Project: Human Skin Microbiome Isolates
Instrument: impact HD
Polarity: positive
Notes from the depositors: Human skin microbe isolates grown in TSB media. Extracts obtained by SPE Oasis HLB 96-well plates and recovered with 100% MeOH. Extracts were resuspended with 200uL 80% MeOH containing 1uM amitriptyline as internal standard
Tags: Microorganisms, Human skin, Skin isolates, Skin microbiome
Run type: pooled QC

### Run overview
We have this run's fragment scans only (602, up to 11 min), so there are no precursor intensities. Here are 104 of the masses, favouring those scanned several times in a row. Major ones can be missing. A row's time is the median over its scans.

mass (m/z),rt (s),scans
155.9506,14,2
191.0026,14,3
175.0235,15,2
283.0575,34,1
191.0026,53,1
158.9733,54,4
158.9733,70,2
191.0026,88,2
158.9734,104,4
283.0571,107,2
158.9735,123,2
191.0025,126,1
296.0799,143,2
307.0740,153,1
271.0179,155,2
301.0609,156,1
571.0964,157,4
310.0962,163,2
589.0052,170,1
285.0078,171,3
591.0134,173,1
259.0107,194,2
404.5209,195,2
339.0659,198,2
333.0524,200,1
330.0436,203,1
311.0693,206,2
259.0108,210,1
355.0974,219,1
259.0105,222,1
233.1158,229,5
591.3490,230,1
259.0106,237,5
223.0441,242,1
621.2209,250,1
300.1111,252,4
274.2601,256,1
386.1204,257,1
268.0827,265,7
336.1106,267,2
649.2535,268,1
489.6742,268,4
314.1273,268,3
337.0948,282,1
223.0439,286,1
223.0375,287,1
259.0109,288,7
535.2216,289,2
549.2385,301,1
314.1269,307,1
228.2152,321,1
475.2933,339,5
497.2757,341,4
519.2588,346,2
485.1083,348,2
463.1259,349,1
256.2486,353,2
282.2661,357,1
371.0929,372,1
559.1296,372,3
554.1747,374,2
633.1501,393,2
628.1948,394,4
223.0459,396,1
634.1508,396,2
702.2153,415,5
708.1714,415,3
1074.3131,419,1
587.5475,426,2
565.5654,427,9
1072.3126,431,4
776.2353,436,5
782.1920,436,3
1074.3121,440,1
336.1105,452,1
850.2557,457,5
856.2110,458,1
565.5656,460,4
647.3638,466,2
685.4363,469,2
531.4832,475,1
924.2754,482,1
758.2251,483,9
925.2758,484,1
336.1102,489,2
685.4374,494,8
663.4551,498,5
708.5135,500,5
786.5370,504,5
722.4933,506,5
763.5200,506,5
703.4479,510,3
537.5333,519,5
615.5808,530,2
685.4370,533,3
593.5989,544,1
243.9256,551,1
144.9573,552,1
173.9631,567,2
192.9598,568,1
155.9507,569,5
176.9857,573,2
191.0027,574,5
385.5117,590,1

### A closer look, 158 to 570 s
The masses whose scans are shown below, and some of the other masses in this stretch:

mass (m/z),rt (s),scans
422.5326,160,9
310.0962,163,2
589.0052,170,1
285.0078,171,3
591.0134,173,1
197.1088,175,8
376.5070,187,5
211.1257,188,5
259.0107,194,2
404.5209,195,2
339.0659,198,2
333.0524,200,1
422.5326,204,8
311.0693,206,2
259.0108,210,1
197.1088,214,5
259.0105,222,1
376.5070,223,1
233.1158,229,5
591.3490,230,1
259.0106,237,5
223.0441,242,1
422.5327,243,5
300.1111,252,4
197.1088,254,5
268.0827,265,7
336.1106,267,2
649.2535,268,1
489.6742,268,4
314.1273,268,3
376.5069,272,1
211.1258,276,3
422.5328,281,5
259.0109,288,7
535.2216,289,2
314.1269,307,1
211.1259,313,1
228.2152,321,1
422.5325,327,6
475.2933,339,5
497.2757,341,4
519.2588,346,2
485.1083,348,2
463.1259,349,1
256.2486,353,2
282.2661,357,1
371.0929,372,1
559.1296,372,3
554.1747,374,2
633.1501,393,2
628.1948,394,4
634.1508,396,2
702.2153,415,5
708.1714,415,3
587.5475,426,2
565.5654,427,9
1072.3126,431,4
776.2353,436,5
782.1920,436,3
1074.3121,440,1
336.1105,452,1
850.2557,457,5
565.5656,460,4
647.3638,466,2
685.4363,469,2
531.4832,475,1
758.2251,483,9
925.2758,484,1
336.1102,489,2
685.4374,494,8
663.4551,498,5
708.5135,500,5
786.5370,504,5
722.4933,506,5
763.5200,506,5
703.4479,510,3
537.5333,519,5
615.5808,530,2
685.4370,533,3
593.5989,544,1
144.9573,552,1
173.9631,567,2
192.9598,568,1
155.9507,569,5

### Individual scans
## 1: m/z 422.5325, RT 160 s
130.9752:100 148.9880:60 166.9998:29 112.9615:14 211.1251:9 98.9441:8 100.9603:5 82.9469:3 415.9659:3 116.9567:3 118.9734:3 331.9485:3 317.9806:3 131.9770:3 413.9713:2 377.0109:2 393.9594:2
Reads as inorganic or metal-containing ion. Confidence 0.80.

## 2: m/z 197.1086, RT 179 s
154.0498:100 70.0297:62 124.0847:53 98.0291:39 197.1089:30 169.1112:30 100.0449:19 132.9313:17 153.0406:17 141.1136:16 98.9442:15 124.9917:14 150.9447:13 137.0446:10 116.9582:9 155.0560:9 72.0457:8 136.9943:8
No annotation.

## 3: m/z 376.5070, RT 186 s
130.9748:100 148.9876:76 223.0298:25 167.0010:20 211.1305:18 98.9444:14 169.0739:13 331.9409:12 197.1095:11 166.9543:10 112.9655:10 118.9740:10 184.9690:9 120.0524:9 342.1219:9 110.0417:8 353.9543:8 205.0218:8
Reads as inorganic or metal-containing ion. A better scan would help confirm this. Confidence 0.78.

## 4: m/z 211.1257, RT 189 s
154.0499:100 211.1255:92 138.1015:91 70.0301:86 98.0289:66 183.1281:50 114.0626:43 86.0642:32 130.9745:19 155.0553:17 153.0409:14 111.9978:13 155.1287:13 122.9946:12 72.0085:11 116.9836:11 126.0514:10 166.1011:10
No confident match or formula.

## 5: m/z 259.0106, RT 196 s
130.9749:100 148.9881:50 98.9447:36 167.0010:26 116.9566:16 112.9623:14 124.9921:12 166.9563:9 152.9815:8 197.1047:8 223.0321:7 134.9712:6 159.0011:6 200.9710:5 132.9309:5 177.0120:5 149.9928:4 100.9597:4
Reads as inorganic or metal-containing ion. A better scan would help confirm this. Confidence 0.78.

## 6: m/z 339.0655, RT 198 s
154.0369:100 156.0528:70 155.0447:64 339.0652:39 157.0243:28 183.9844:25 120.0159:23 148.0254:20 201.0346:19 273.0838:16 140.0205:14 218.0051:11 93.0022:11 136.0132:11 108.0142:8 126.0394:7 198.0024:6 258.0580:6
Not annotated.

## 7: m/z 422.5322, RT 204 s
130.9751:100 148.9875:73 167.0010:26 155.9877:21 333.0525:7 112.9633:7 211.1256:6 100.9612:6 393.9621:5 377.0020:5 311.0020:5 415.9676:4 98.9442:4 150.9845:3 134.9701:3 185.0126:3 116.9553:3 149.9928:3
Reads as inorganic or metal-containing ion. Confidence 0.80.

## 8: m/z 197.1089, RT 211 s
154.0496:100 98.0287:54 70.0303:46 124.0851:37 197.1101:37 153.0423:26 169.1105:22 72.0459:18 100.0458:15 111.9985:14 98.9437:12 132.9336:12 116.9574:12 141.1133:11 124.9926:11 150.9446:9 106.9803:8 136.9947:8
No annotation.

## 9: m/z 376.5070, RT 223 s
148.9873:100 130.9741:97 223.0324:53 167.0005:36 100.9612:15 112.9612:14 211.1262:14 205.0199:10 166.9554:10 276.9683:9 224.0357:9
Reads as inorganic or metal-containing ion. A better scan would help confirm this. Confidence 0.78.

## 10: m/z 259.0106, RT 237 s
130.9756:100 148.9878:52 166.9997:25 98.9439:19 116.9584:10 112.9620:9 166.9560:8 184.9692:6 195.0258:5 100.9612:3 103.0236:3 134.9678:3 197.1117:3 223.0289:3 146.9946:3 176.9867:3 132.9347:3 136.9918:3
Reads as inorganic or metal-containing ion. A better scan would help confirm this. Confidence 0.77.

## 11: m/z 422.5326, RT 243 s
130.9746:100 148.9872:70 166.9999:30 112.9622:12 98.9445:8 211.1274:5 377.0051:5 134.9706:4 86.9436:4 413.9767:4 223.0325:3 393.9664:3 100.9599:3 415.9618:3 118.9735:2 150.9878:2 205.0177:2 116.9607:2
Reads as inorganic or metal-containing ion. Confidence 0.80.

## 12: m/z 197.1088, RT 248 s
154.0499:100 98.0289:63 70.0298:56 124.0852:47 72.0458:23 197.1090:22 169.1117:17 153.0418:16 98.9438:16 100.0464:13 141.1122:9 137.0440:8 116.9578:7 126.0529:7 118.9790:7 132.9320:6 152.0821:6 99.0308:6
Unassigned.

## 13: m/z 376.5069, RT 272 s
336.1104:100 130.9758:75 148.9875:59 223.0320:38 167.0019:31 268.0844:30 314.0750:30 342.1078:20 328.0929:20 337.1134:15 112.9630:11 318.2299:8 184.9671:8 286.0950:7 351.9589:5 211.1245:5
Reads as inorganic or metal-containing ion. A better scan would help confirm this. Confidence 0.78.

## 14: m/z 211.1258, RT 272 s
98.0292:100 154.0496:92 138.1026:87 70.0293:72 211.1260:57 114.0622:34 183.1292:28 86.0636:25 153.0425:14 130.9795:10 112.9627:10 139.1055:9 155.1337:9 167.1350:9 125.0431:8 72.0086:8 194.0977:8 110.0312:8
No confident match or formula.

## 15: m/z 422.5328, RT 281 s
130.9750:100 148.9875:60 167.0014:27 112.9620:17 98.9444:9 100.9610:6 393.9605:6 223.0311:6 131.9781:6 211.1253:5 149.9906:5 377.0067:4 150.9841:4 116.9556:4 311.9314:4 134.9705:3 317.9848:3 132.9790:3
Reads as inorganic or metal-containing ion. Confidence 0.80.

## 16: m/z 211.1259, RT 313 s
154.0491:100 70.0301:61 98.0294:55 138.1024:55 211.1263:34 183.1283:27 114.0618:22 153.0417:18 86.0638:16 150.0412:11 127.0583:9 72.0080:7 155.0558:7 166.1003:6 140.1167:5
Not annotated.

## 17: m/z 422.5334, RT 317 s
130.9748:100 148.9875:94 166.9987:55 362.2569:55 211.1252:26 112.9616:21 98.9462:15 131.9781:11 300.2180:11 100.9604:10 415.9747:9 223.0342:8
Reads as inorganic or metal-containing ion. Confidence 0.80.

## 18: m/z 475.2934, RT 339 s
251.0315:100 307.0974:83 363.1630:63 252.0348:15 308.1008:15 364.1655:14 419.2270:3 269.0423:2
Tentative composition C26H35N8O+. Another ion of the same compound would help confirm this. Some main peaks are unassigned, so the spectrum may be mixed.

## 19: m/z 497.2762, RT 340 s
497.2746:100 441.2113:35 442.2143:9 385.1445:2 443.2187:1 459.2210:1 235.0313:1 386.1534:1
Tentative composition C26H34N8NaO+. A better scan would help confirm this. Confidence 0.78.
Peaks:
- 497.2746: C26H34N8NaO+ precursor
- 441.2113: C22H26N8NaO+ (loss of C4H8)

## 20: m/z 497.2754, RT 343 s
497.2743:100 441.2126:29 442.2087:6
Tentative composition C26H34N8NaO+. A better scan would help confirm this. Confidence 0.78.
Peaks:
- 497.2743: C26H34N8NaO+ precursor
- 441.2126: C22H26N8NaO+ (loss of C4H8)

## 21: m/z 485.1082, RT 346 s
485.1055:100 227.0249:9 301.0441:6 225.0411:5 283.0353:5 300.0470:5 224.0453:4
Reads as siloxane background ion. A better scan would help confirm this. Confidence 0.93.

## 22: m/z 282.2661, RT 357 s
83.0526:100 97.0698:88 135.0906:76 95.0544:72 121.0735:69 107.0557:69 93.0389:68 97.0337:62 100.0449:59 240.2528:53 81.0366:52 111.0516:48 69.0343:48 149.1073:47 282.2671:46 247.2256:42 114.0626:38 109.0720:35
No annotation.

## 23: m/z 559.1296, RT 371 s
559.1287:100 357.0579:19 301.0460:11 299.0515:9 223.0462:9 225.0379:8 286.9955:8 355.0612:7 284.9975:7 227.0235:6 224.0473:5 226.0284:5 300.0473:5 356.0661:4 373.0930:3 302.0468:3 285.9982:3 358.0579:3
Tentative composition C26H25ClN6NaO3S+. A better scan would help confirm this. Confidence 0.69.
Peaks:
- 559.1287: C26H25ClN6NaO3S+ precursor
- 373.0930: C18H15ClN6Na+
- 300.0473: C19H10NOS+
- 225.0379: C9H6N4NaO2+
- 223.0462: C6H9ClN6Na+
Ranked candidates for C26H25ClN6O3S [M+Na]+:
- N#CCCN(C1CCCC1)S(=O)(=O)c1ccc(Nc2ncc3c(n2)-c2ccc(Cl)cc2NC(=O)C3)cc1 (8%)
- [C-]#[N+]CCN(C1CCCC1)S(=O)(=O)c1ccc(Nc2ncc3c(n2)-c2ccc(Cl)cc2NC(=O)C3)cc1 (3%)
- something else (89%)

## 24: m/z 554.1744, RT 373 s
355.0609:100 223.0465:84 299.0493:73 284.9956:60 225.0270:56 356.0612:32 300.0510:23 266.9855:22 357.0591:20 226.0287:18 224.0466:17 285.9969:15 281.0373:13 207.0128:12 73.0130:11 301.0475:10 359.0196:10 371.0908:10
Tentative composition C26H29ClN7O3S+. Another ion of the same compound would help confirm this. Confidence 0.64.
Peaks:
- 371.0908: C18H16ClN4O3+
- 356.0612: C18H15ClN3OS+
- 355.0609: C15H11N6O3S+
- 224.0466: C11H11ClNO2+

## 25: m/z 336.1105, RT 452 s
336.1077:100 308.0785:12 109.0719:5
Ion C17H14N5O3+, likely [M+H]+ of C17H13N5O3; structure open. A better scan would help confirm this. Confidence 0.71.
Peaks:
- 336.1077: C17H14N5O3+ precursor
- 308.0785: C15H10N5O3+ (loss of C2H4)

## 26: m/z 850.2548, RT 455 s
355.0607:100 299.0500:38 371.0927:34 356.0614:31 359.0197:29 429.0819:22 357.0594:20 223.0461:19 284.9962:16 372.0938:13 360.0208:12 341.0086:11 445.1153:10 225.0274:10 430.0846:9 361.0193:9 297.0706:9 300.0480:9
Tentative composition C42H44NO18+. Another ion of the same compound would help confirm this. Confidence 0.79.
Peaks:
- 445.1153: C25H19NO7+•
- 429.0819: C21H17O10+
- 361.0193: C16H9O10+
- 357.0594: C18H13O8+
- 284.9962: C6H7NO12+•
- 225.0274: C9H7NO6+•

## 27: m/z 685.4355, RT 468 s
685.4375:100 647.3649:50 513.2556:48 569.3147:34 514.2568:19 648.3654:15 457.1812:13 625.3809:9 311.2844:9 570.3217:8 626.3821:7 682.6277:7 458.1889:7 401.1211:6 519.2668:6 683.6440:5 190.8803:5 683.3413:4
Tentative composition C42H63NaO4P+. Another ion of the same compound would help confirm this.

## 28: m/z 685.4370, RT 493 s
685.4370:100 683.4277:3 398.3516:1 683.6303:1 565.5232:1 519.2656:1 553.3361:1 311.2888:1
The ion is C42H63NaO4P+. Another ion of the same compound would help confirm this.

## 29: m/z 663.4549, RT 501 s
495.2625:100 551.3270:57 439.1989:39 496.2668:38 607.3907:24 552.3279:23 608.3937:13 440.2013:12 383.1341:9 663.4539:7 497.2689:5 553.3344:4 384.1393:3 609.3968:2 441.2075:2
The ion is C42H64O4P+. A better scan would help confirm this.

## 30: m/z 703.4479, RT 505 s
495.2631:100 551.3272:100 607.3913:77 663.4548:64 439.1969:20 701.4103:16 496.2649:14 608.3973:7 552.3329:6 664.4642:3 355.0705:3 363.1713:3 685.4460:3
Tentative composition C42H65NaO5P+. Confidence 0.87.
Peaks:
- 663.4548: C42H64O4P+ (loss of HNaO)
- 607.3913: C38H56O4P+ (loss of C4H9NaO)
- 495.2631: C28H41NaO4P+

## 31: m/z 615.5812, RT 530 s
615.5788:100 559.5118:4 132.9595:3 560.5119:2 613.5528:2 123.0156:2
Reads as inorganic or metal-containing ion. Confidence 0.65.

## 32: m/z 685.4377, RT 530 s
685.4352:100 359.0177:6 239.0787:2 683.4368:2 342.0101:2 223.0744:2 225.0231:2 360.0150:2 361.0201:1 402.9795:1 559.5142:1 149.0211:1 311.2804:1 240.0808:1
The ion is C42H63NaO4P+. Another ion of the same compound would help confirm this.

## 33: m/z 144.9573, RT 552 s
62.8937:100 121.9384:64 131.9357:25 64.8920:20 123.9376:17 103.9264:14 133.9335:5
Reads as inorganic or metal-containing ion. Confidence 0.80.

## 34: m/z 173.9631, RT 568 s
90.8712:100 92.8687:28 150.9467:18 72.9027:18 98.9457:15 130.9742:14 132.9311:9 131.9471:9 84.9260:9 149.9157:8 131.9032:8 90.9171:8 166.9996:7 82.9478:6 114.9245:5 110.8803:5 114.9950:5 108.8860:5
Reads as inorganic or metal-containing ion. Confidence 0.80.

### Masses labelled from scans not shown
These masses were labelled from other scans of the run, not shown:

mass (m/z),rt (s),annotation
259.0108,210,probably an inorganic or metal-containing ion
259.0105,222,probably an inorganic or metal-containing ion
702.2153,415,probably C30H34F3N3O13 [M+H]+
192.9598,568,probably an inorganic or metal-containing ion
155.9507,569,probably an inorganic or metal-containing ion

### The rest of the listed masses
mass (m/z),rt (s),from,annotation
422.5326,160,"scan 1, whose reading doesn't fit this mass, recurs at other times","unassigned (perhaps background, or a peak's tail)"
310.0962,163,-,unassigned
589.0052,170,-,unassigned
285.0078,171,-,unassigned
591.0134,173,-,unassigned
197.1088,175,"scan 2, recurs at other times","unassigned (perhaps background, or a peak's tail)"
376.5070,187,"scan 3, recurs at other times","probably an inorganic or metal-containing ion (perhaps background, or a peak's tail)"
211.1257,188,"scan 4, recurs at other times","unassigned (perhaps background, or a peak's tail)"
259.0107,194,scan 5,probably an inorganic or metal-containing ion
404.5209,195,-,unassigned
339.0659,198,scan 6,unassigned
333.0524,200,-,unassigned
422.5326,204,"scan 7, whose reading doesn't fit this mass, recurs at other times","unassigned (perhaps background, or a peak's tail)"
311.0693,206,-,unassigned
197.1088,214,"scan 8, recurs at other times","unassigned (perhaps background, or a peak's tail)"
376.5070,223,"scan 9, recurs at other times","probably an inorganic or metal-containing ion (perhaps background, or a peak's tail)"
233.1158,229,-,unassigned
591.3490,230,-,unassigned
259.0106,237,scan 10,probably an inorganic or metal-containing ion
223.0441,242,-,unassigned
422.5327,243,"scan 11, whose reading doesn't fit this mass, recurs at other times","unassigned (perhaps background, or a peak's tail)"
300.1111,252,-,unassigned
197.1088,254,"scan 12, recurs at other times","unassigned (perhaps background, or a peak's tail)"
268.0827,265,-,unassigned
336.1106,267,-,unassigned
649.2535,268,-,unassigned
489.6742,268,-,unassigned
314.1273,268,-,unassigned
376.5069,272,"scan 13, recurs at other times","probably an inorganic or metal-containing ion (perhaps background, or a peak's tail)"
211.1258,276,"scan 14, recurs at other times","unassigned (perhaps background, or a peak's tail)"
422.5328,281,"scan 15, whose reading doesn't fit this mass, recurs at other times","unassigned (perhaps background, or a peak's tail)"
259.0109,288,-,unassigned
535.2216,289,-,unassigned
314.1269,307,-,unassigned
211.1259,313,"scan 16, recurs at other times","unassigned (perhaps background, or a peak's tail)"
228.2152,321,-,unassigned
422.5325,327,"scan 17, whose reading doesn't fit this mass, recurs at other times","unassigned (perhaps background, or a peak's tail)"
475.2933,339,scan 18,tentatively C26H35N8O+ (the spectrum may be mixed)
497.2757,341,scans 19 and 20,tentatively C26H34N8NaO+
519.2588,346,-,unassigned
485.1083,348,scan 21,probably a siloxane background ion
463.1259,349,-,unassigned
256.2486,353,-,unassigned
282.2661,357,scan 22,unassigned
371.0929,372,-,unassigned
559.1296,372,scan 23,tentatively C26H25ClN6NaO3S+
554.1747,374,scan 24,tentatively C26H29ClN7O3S+
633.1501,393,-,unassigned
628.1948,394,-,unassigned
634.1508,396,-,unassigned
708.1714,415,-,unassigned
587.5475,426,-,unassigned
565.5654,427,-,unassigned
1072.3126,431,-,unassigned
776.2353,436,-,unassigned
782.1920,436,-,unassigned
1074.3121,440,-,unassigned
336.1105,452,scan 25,probably C17H13N5O3 [M+H]+
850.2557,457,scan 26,tentatively C42H44NO18+
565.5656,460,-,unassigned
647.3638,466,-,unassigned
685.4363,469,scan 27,tentatively C42H63NaO4P+
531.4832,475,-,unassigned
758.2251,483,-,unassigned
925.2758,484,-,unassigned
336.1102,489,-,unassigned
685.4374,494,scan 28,probably C42H63NaO4P+
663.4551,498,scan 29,probably C42H64O4P+
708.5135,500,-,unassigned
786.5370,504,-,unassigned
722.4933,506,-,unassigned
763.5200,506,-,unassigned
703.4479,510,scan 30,tentatively C42H65NaO5P+
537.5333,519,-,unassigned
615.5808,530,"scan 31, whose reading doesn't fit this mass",unassigned
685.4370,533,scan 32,probably C42H63NaO4P+
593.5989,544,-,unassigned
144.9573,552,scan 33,probably an inorganic or metal-containing ion
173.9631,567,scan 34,probably an inorganic or metal-containing ion